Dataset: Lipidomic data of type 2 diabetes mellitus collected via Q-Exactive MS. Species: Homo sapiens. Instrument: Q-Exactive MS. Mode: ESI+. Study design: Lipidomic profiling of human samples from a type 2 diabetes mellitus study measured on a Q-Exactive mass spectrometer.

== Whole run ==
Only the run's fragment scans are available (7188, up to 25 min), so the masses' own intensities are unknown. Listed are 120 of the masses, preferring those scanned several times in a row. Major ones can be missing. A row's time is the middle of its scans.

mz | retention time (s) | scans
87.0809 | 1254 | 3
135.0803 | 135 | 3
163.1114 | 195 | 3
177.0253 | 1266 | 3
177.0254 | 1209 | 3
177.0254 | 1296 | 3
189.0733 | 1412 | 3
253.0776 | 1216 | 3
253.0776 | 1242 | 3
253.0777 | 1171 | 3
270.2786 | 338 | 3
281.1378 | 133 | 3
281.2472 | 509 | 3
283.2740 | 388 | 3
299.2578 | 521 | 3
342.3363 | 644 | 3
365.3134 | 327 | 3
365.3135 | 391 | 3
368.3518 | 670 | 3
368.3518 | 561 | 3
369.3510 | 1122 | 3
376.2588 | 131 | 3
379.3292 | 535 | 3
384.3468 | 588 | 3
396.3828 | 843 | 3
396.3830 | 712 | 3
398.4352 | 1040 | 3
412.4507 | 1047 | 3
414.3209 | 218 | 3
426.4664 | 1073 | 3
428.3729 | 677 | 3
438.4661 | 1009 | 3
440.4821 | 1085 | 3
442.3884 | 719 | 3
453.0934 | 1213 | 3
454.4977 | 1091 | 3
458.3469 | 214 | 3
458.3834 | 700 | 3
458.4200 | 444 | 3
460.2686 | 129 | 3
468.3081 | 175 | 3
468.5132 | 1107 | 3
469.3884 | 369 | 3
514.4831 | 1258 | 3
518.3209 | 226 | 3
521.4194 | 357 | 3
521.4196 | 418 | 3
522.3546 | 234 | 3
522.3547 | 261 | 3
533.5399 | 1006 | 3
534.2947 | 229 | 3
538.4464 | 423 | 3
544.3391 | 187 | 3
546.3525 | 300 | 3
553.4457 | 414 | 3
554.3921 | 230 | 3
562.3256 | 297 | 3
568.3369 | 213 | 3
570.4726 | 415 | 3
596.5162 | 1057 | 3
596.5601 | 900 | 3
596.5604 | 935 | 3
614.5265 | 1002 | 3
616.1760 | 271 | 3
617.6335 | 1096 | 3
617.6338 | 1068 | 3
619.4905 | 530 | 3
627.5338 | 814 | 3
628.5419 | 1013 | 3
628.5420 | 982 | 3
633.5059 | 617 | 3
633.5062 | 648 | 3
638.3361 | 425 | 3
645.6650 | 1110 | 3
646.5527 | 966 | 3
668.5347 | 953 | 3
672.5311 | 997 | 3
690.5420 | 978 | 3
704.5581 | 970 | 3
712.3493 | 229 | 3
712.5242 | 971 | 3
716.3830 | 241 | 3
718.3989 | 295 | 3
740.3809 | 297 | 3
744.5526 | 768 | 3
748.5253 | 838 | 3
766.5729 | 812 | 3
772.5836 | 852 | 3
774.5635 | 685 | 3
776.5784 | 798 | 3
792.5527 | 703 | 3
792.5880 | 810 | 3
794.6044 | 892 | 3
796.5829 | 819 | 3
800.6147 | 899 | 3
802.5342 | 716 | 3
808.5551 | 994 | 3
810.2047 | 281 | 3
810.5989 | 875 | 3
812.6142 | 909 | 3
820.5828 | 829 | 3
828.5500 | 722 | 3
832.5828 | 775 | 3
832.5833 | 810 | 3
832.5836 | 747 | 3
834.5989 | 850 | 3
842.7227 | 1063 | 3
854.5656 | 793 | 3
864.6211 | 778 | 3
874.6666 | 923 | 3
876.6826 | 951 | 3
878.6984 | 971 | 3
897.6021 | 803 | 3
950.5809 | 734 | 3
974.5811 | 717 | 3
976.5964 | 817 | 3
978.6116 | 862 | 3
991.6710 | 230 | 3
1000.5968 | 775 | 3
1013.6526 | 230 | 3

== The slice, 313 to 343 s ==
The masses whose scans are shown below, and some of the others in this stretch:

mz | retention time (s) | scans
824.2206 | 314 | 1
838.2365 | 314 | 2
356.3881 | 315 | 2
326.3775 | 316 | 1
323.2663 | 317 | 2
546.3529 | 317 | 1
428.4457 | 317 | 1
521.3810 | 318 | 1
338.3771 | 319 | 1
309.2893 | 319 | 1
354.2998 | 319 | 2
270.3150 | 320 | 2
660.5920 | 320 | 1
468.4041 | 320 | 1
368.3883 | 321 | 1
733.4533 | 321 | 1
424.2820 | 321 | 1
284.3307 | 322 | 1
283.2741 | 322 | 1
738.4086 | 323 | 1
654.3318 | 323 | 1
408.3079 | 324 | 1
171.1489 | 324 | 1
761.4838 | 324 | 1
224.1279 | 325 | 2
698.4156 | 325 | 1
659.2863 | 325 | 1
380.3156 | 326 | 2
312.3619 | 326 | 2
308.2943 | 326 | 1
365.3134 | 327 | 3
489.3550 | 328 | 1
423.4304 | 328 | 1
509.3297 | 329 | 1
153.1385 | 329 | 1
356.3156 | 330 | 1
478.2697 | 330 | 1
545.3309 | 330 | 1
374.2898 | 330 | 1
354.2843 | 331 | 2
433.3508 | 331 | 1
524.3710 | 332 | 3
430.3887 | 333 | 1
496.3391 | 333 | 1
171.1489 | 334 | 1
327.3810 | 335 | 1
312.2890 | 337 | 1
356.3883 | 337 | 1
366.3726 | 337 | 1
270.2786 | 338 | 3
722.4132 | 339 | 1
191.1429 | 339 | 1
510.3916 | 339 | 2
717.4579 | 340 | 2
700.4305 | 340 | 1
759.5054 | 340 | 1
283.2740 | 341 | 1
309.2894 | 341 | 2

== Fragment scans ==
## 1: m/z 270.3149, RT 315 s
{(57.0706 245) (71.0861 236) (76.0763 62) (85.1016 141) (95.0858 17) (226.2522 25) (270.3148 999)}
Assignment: The ion is C18H40N+.
Annotated peaks: 270.3148 = precursor; 85.1016 = C6H13+ (C12H27N lost); 71.0861 = C5H11+ (C13H29N lost); 57.0706 = C4H9+

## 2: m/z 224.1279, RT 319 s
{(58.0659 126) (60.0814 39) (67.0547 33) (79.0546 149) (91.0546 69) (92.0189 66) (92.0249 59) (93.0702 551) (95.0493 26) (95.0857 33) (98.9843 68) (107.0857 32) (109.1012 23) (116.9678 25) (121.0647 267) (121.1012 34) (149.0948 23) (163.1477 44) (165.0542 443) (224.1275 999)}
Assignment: The ion is C12H18NO3+.
Annotated peaks: 224.1275 = precursor; 165.0542 = C9H9O3+ (C3H9N lost); 121.1012 = C9H13+ (C3H5NO3 lost); 121.0647 = C8H9O+ (C4H9NO2 lost); 109.1012 = C8H13+ (C4H5NO3 lost); 107.0857 = C8H11+ (C4H7NO3 lost); 95.0857 = C7H11+ (C5H7NO3 lost); 95.0493 = C6H7O+ (C6H11NO2 lost); 93.0702 = C7H9+ (C5H9NO3 lost); 92.0249 = C6H4O+•; 91.0546 = C7H7+ (C5H11NO3 lost); 79.0546 = C6H7+ (C6H11NO3 lost); 67.0547 = C5H7+ (C7H11NO3 lost); 60.0814 = C3H10N+ (C9H8O3 lost); 58.0659 = C3H8N+ (C9H10O3 lost)
Ranked candidates for C12H18NO3 [M]+: tyrosine betaine, C[N+](C)(C)C(Cc1ccc(O)cc1)C(=O)O (10%); C[N+](C)(C)CC(OC(=O)O)c1ccccc1 (in silico) (5%); something else (85%)

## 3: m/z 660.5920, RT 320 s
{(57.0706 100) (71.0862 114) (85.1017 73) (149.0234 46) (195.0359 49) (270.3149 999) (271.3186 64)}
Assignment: Ion formula probably C42H78NO4+.

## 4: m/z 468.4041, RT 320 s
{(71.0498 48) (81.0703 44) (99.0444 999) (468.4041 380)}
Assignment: Ion formula probably C28H54NO4+.
Annotated peaks: 468.4041 = precursor; 99.0444 = C5H7O2+; 81.0703 = C6H9+; 71.0498 = C4H7O+

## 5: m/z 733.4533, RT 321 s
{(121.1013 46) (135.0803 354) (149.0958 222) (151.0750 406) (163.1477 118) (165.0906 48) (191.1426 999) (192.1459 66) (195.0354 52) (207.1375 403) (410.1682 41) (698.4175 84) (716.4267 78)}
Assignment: Ion formula probably C42H61N4O7+.
Annotated peaks: 716.4267 = C42H58N3O7+ (NH3 lost); 698.4175 = C42H56N3O6+ (H2O + NH3 lost); 207.1375 = C13H19O2+; 191.1426 = C13H19O+; 165.0906 = C10H13O2+; 163.1477 = C12H19+; 151.0750 = C9H11O2+; 149.0958 = C10H13O+; 135.0803 = C9H11O+; 121.1013 = C9H13+

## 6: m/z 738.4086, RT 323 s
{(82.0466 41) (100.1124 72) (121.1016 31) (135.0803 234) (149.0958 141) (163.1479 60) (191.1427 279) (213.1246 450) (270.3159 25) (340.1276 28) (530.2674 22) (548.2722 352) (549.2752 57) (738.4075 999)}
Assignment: Fragments with one fitting formula: 135.0803 C9H11O+, 121.1016 C9H13+, 100.1124 C6H14N+. No confident formula. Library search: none.

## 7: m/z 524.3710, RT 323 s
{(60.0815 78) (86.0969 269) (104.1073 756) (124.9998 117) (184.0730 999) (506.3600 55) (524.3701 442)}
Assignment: Level 3: LPC 18:0 | C26H54NO7P | [M+H]+. Branching and the place of the chain on the backbone are not determined.
Annotated peaks: 524.3701 = precursor; 506.3600 = C26H53NO6P+ (H2O lost); 184.0730 = C5H15NO4P+; 124.9998 = C2H6O4P+; 104.1073 = C5H14NO+; 86.0969 = C5H12N+; 60.0815 = C3H10N+

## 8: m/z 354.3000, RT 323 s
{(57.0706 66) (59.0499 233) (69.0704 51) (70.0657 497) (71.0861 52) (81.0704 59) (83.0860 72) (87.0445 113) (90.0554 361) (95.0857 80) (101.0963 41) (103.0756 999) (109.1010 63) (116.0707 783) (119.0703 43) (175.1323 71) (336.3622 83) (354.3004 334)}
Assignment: [M+H]+ of C21H39NO3; probably N-Palmitoyl proline, CCCCCCCCCCCCCCCC(=O)N1CCCC1C(=O)O or a near isomer.
Annotated peaks: 354.3004 = precursor; 175.1323 = C9H19O3+ (C12H21N lost); 119.0703 = C5H11O3+; 116.0707 = C5H10NO2+; 109.1010 = C8H13+; 103.0756 = C5H11O2+; 101.0963 = C6H13O+; 95.0857 = C7H11+; 90.0554 = C3H8NO2+; 87.0445 = C4H7O2+; 83.0860 = C6H11+; 81.0704 = C6H9+; 71.0861 = C5H11+; 70.0657 = C4H8N+; 69.0704 = C5H9+; 59.0499 = C3H7O+; 57.0706 = C4H9+

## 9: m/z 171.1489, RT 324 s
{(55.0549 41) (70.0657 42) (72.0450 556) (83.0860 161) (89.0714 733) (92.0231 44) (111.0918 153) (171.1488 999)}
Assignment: Ion C9H19N2O+, likely [M+H]+ of C9H18N2O; structure open.
Annotated peaks: 171.1488 = precursor; 111.0918 = C6H11N2+ (C3H8O lost); 89.0714 = C3H9N2O+ (C6H10 lost); 83.0860 = C6H11+ (C3H8N2O lost); 72.0450 = C3H6NO+ (C6H13N lost); 70.0657 = C4H8N+ (C5H11NO lost); 55.0549 = C4H7+ (C5H12N2O lost)
Ranked candidates for C9H18N2O [M+H]+: 3-Cyclohexyl-1,1-dimethylurea, CN(C)C(=O)NC1CCCCC1 (28%); something else (72%)

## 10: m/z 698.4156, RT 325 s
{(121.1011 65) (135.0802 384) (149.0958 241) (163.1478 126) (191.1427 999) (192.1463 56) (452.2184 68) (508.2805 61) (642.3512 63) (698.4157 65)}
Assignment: Fragments with one fitting formula: 135.0802 C9H11O+, 121.1011 C9H13+. No confident formula. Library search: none.

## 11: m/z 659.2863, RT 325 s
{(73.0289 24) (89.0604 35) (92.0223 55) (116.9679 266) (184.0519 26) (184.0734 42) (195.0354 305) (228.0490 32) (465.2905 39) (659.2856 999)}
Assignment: Ion formula probably C33H50NaO8P2+. Another ion of the same compound would help confirm this.

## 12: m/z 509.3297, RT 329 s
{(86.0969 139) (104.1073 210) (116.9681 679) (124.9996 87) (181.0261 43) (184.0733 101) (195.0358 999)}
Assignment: Fragments with one fitting formula: 104.1073 C5H14NO+, 86.0969 C5H12N+. Often a marker: 104.1073 (choline); isomers are possible. No confident formula. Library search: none.

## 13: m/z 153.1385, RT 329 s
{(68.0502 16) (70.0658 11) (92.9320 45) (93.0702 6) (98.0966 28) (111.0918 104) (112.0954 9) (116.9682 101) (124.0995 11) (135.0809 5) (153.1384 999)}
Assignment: The ion is C9H17N2+.
Annotated peaks: 153.1384 = precursor; 111.0918 = C6H11N2+ (C3H6 lost); 98.0966 = C6H12N+ (C3H5N lost); 93.0702 = C7H9+ (C2H8N2 lost); 70.0658 = C4H8N+ (C5H9N lost); 68.0502 = C4H6N+ (C5H11N lost)

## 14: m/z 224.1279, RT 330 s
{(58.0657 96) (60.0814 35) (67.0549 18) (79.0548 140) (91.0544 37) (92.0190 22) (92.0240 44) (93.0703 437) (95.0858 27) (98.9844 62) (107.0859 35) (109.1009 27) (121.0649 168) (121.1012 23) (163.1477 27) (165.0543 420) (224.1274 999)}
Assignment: The ion is C12H18NO3+.
Annotated peaks: 224.1274 = precursor; 165.0543 = C9H9O3+ (C3H9N lost); 121.1012 = C9H13+ (C3H5NO3 lost); 121.0649 = C8H9O+ (C4H9NO2 lost); 109.1009 = C8H13+ (C4H5NO3 lost); 107.0859 = C8H11+ (C4H7NO3 lost); 95.0858 = C7H11+ (C5H7NO3 lost); 93.0703 = C7H9+ (C5H9NO3 lost); 91.0544 = C7H7+ (C5H11NO3 lost); 79.0548 = C6H7+ (C6H11NO3 lost); 67.0549 = C5H7+ (C7H11NO3 lost); 60.0814 = C3H10N+ (C9H8O3 lost); 58.0657 = C3H8N+ (C9H10O3 lost)
Ranked candidates for C12H18NO3 [M]+: tyrosine betaine, C[N+](C)(C)C(Cc1ccc(O)cc1)C(=O)O (10%); C[N+](C)(C)CC(OC(=O)O)c1ccccc1 (in silico) (5%); something else (85%)

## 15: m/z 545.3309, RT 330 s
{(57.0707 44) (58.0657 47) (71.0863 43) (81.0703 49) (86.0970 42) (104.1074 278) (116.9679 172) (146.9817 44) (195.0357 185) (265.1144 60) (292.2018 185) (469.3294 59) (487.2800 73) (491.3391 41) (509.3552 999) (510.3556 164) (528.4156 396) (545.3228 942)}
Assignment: Neutral losses: HCl to 509.3552. Fragments with one fitting formula: 104.1074 C5H14NO+. Often a marker: 104.1074 (choline); isomers are possible. No confident formula. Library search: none.

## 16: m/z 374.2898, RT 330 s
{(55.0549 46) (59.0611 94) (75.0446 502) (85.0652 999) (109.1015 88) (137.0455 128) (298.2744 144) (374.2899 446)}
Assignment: Ion formula probably C20H40NO5+.
Annotated peaks: 374.2899 = precursor; 298.2744 = C18H36NO2+ (C2H4O3 lost); 137.0455 = C4H9O5+; 109.1015 = C8H13+; 85.0652 = C5H9O+; 75.0446 = C3H7O2+; 55.0549 = C4H7+

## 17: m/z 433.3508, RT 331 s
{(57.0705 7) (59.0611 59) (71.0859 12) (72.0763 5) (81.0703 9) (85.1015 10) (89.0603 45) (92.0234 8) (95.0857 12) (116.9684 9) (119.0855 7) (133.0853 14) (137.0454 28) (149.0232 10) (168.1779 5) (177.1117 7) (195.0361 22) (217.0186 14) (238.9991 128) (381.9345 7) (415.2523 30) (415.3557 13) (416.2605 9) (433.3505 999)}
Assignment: Fragments with one fitting formula: 149.0232 C8H5O3+, 119.0855 C9H11+, 95.0857 C7H11+, 89.0603 C4H9O2+, 85.1015 C6H13+, 81.0703 C6H9+, 71.0859 C5H11+, 57.0705 C4H9+. Often a marker: 89.0603 (polyethylene glycol unit); isomers are possible. No confident formula. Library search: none.

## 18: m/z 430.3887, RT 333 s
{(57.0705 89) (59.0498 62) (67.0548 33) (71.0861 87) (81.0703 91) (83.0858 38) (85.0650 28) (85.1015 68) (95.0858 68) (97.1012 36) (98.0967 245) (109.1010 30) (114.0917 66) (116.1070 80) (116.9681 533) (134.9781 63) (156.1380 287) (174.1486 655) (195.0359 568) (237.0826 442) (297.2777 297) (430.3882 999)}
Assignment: Ion C25H52NO4+, likely [M+H]+ of C25H51NO4; structure open.

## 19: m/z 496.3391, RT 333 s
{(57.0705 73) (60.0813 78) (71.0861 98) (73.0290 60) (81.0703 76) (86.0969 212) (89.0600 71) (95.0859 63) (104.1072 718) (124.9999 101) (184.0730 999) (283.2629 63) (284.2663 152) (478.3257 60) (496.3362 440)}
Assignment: Fragments are those of a lysophosphatidylcholine. Mass fits LPC 16:0, C24H50NO7P, as [M+H]+.
Annotated peaks: 496.3362 = precursor; 283.2629 = C18H35O2+; 184.0730 = C5H15NO4P+; 124.9999 = C2H6O4P+; 104.1072 = C5H14NO+; 95.0859 = C7H11+; 86.0969 = C5H12N+; 81.0703 = C6H9+; 73.0290 = C3H5O2+; 71.0861 = C5H11+; 60.0813 = C3H10N+; 57.0705 = C4H9+

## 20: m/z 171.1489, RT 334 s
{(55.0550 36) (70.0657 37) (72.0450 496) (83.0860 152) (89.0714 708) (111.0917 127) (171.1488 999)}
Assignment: Ion C9H19N2O+, likely [M+H]+ of C9H18N2O; structure open.
Annotated peaks: 171.1488 = precursor; 111.0917 = C6H11N2+ (C3H8O lost); 89.0714 = C3H9N2O+ (C6H10 lost); 83.0860 = C6H11+ (C3H8N2O lost); 72.0450 = C3H6NO+ (C6H13N lost); 70.0657 = C4H8N+ (C5H11NO lost); 55.0550 = C4H7+ (C5H12N2O lost)
Ranked candidates for C9H18N2O [M+H]+: 3-Cyclohexyl-1,1-dimethylurea, CN(C)C(=O)NC1CCCCC1 (28%); something else (72%)

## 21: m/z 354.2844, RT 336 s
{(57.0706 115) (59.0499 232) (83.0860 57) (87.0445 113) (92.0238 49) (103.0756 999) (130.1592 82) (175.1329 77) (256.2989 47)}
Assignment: Ion C17H40NO6+, likely [M+NH4]+ of C17H36O6; structure open. Class: Organooxygen compounds.
Annotated peaks: 175.1329 = C9H19O3+; 103.0756 = C5H11O2+; 87.0445 = C4H7O2+; 83.0860 = C6H11+; 59.0499 = C3H7O+; 57.0706 = C4H9+
Ranked candidates for C17H36O6 [M+NH4]+: CCCCOCCOCCOCOCCOCCOCCCC (41%); something else (59%)

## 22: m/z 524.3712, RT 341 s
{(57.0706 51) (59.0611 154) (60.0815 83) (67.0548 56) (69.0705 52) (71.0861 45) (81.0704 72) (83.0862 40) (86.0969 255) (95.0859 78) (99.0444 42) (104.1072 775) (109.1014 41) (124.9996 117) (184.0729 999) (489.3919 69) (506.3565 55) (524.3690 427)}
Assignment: Fragments are those of a lysophosphatidylcholine. Mass fits LPC 18:0, C26H54NO7P, as [M+H]+.
Annotated peaks: 524.3690 = precursor; 184.0729 = C5H15NO4P+; 124.9996 = C2H6O4P+; 109.1014 = C8H13+; 104.1072 = C5H14NO+; 99.0444 = C5H7O2+; 95.0859 = C7H11+; 86.0969 = C5H12N+; 83.0862 = C6H11+; 81.0704 = C6H9+; 71.0861 = C5H11+; 69.0705 = C5H9+; 67.0548 = C5H7+; 60.0815 = C3H10N+; 57.0706 = C4H9+

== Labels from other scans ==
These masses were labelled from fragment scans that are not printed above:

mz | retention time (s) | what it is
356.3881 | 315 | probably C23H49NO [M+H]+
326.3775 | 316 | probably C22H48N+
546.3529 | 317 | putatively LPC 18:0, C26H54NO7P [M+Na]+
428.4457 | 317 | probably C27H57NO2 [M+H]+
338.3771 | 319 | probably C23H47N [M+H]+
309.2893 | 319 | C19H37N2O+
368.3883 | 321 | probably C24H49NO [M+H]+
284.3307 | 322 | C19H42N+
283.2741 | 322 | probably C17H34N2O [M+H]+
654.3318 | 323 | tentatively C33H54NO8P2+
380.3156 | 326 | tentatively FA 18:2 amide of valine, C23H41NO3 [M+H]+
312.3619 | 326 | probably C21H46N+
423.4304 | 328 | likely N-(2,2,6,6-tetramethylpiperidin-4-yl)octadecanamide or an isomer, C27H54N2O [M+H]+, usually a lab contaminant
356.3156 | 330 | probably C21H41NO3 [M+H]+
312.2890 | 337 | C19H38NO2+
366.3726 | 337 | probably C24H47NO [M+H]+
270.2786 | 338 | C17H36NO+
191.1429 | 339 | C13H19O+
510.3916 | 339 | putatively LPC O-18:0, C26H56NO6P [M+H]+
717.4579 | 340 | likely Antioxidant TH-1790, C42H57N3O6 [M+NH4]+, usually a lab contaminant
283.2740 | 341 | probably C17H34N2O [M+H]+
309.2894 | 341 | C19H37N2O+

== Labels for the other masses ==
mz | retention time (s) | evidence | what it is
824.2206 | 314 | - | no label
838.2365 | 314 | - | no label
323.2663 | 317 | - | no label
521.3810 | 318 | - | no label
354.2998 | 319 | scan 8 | likely N-Palmitoyl proline or an isomer, C21H39NO3 [M+H]+
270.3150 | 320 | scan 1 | C18H40N+
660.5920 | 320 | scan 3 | tentatively C42H78NO4+
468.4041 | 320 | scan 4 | tentatively C28H54NO4+
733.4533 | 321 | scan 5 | tentatively C42H61N4O7+
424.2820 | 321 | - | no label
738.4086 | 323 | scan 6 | no label
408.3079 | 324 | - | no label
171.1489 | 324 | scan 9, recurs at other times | probably C9H18N2O [M+H]+ (perhaps background, or a peak's tail)
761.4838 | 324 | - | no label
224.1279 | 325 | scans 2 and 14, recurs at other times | C12H18NO3+ (perhaps background, or a peak's tail)
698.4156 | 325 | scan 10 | no label
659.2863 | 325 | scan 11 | tentatively C33H50NaO8P2+
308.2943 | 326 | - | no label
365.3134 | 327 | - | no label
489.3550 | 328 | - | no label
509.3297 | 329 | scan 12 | no label
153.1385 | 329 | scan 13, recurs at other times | C9H17N2+ (perhaps background, or a peak's tail)
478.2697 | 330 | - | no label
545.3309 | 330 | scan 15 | no label
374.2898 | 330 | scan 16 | tentatively C20H40NO5+
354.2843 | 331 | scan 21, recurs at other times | probably C17H36O6 [M+NH4]+ (perhaps background, or a peak's tail)
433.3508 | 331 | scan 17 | no label
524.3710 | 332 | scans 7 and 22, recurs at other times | LPC 18:0, C26H54NO7P [M+H]+ (perhaps background, or a peak's tail)
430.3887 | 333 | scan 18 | probably C25H51NO4 [M+H]+
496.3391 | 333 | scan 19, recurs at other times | LPC 16:0, C24H50NO7P [M+H]+ (perhaps background, or a peak's tail)
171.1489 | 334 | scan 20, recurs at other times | probably C9H18N2O [M+H]+ (perhaps background, or a peak's tail)
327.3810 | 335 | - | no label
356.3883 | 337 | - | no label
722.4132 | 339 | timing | probably [M+Na]+ of the molecule that gives 717.4579 (likely Antioxidant TH-1790), usually a lab contaminant
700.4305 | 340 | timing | probably [M+H]+ of the molecule that gives 717.4579 (likely Antioxidant TH-1790), usually a lab contaminant
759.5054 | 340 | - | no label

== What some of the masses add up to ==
- At 340 s, 3 masses probably come from one molecule, likely Antioxidant TH-1790 (C42H57N3O6), usually a lab contaminant: 717.4579 [M+NH4]+, 700.4305 [M+H]+ and 722.4132 [M+Na]+.